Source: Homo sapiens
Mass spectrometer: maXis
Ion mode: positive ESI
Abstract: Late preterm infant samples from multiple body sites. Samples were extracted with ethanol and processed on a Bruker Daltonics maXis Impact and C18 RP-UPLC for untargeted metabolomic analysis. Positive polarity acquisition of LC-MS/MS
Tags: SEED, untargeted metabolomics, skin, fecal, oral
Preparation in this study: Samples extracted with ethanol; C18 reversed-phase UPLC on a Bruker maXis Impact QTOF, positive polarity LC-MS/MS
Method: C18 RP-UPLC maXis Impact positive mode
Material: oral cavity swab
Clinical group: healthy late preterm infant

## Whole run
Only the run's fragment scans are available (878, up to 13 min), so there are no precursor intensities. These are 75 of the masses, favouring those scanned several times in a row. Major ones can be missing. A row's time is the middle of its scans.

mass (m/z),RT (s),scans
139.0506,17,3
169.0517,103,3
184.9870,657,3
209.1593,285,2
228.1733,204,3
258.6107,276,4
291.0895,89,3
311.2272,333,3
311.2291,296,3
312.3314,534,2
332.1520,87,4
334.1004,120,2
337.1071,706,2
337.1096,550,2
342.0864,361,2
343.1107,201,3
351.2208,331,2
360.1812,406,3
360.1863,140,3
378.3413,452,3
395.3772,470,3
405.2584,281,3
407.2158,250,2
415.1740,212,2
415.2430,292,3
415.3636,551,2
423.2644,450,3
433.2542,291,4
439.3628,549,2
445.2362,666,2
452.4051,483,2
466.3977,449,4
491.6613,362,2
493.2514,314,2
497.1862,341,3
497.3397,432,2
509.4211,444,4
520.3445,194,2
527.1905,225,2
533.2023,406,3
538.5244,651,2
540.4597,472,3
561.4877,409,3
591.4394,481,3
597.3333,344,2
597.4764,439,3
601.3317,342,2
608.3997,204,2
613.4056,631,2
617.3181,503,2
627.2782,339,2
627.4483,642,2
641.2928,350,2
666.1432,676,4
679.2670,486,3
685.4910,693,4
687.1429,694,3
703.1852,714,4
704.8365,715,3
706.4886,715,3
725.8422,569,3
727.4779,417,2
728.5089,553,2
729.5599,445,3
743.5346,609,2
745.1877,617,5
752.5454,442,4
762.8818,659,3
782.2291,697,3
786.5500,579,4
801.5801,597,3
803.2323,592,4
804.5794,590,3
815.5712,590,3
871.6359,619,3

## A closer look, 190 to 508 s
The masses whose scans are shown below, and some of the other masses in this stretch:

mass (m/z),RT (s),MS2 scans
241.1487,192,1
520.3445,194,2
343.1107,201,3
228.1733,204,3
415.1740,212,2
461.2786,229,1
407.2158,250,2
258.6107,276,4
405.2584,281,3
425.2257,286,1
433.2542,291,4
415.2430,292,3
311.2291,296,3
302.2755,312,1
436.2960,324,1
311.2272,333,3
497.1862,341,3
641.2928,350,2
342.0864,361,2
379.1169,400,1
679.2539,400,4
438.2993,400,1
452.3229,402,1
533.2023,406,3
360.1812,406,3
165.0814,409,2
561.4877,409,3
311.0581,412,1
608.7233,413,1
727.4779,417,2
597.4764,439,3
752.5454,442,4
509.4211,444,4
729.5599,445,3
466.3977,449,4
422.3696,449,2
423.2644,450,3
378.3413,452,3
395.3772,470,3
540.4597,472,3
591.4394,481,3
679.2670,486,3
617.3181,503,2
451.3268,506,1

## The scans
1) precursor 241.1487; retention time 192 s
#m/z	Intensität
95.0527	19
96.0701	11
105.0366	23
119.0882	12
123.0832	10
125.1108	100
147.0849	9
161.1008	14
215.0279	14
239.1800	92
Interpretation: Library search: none. Formula: undetermined. By mass alone: 123.0832 C8H11O+.

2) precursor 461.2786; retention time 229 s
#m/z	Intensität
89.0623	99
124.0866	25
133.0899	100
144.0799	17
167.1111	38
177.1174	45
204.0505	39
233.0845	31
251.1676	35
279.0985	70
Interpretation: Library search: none. Formula: undetermined.

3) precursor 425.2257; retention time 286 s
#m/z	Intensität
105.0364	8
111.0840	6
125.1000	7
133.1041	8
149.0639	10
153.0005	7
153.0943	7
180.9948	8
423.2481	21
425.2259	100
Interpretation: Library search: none. Formula: undetermined.

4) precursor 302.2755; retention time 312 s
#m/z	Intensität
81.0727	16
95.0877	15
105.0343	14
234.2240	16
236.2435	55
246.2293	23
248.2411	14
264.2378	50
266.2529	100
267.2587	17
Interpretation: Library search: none. Formula: undetermined. By mass alone: 95.0877 C7H11+.

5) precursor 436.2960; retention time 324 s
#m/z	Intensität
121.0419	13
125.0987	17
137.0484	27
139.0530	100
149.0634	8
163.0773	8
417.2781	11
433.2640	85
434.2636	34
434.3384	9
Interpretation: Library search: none. Formula: undetermined. By mass alone: 125.0987 C8H13O+.

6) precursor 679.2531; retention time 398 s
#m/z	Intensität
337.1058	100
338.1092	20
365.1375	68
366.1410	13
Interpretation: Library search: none. Candidate ion formulas, none certain: C40H39O10+ 0.13.

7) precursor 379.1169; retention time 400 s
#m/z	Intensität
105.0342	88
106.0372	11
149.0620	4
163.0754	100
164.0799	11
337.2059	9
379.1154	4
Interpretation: Ion C20H20NaO6+, likely [M+Na]+ of C20H20O6; structure open. (p = 0.80). Likely class: Benzene and substituted derivatives.
Chance of each structure for C20H20O6 [M+Na]+:
  0.06 CC(COC(=O)C(C)OC(=O)c1ccccc1)OC(=O)c1ccccc1 (in silico)
  0.04 CC(COC(=O)c1ccccc1)OC(=O)C(C)OC(=O)c1ccccc1 (in silico)
  0.90 other

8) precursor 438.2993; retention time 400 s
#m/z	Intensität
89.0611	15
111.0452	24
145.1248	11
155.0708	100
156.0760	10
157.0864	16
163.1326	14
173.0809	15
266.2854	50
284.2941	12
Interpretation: A weak lead: LPE O-16:1, C21H44NO6P, [M+H]+. (p = 0.53)

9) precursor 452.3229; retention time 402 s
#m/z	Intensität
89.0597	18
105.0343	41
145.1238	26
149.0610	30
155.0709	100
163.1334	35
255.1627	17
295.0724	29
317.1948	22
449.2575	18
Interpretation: Tentatively Bis[2-(2-butoxyethoxy)ethyl] hexandioate, CCCCOCCOCCOC(=O)CCCCC(=O)OCCOCCOCCCC (C22H42O8, [M+NH4]+). (p = 0.64).
Chance of each structure for C22H42O8 [M+NH4]+:
  0.64 Bis[2-(2-butoxyethoxy)ethyl] hexandioate, CCCCOCCOCCOC(=O)CCCCC(=O)OCCOCCOCCCC
  0.05 bis[2-[2-(2-methylpropoxy)ethoxy]ethyl] hexanedioate, CC(C)COCCOCCOC(=O)CCCCC(=O)OCCOCCOCC(C)C
  0.31 other

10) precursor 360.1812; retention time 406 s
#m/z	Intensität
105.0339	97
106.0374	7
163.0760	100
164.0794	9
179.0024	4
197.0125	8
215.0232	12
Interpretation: Tentatively Di(propylene glycol) dibenzoate, CC(COCC(C)OC(=O)c1ccccc1)OC(=O)c1ccccc1 (C20H22O5, [M+NH4]+). (p = 0.62). Likely class: Benzene and substituted derivatives.
Chance of each structure for C20H22O5 [M+NH4]+:
  0.62 Di(propylene glycol) dibenzoate, CC(COCC(C)OC(=O)c1ccccc1)OC(=O)c1ccccc1
  0.14 2-(2-benzoyloxypropoxy)propyl benzoate, CC(COC(=O)c1ccccc1)OCC(C)OC(=O)c1ccccc1
  0.06 2-(1-benzoyloxypropan-2-yloxy)propyl benzoate, CC(COC(=O)c1ccccc1)OC(C)COC(=O)c1ccccc1
  0.04 3-(3-benzoyloxypropoxy)propyl benzoate, O=C(OCCCOCCCOC(=O)c1ccccc1)c1ccccc1
  0.14 other

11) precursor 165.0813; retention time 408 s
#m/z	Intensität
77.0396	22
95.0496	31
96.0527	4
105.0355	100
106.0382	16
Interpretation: Tentative composition C10H11O2+. The selected precursor is its M+2 isotope peak. (p = 0.67)

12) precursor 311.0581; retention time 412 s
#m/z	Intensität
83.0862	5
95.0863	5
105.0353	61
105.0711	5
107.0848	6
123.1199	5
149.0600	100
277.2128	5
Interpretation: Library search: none. Candidate ion formulas, none certain: C17H12ClN2O2+ 0.37; C14H15O6S+ 0.31; C8H16NaO11+ 0.10. By mass alone: 83.0862 C6H11+.

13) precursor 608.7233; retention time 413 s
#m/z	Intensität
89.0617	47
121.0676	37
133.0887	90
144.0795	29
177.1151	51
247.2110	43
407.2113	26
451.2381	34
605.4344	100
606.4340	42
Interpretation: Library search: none. Formula: undetermined. By mass alone: 89.0617 C4H9O2+.

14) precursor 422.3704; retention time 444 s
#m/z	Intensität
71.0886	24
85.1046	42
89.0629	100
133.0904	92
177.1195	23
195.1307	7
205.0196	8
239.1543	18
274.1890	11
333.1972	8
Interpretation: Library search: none. Formula: undetermined.

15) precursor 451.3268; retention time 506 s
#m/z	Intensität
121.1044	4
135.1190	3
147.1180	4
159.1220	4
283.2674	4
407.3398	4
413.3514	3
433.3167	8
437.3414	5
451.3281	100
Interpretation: Tentative composition C30H43O3+. This scan alone may not settle the call.

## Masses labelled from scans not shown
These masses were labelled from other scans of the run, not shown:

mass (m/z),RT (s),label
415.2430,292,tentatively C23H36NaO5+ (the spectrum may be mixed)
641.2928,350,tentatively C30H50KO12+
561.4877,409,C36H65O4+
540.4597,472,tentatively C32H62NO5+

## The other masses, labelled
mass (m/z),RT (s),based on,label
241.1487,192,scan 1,unknown
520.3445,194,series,"probably an ethoxylated polymer, in a series with steps of C2H4O"
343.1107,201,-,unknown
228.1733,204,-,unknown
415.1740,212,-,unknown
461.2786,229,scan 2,unknown
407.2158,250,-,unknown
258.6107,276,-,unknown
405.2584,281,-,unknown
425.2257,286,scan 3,unknown
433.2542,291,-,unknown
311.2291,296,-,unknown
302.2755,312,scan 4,unknown
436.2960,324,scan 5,unknown
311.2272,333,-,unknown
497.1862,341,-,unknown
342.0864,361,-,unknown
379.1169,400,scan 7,probably C20H20O6 [M+Na]+
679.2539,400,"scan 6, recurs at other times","unknown (perhaps background, or a peak's tail)"
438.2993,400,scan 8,"tentatively LPE O-16:1, C21H44NO6P [M+H]+"
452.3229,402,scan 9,"tentatively Bis[2-(2-butoxyethoxy)ethyl] hexandioate, C22H42O8 [M+NH4]+, usually a lab contaminant"
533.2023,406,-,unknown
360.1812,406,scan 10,"tentatively Di(propylene glycol) dibenzoate, C20H22O5 [M+NH4]+, usually a lab contaminant"
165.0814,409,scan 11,perhaps an isotope peak of C10H11O2+
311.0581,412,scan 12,unknown
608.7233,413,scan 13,unknown
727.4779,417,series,"probably an ethoxylated polymer, in a series with steps of C2H4O"
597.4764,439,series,"probably an ethoxylated polymer, in a series with steps of C2H4O"
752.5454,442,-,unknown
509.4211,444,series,"probably an ethoxylated polymer, in a series with steps of C2H4O"
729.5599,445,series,"probably an ethoxylated polymer, in a series with steps of C2H4O"
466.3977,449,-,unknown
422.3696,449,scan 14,unknown
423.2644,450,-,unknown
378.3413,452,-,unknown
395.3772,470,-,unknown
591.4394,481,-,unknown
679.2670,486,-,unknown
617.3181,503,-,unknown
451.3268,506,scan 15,tentatively C30H43O3+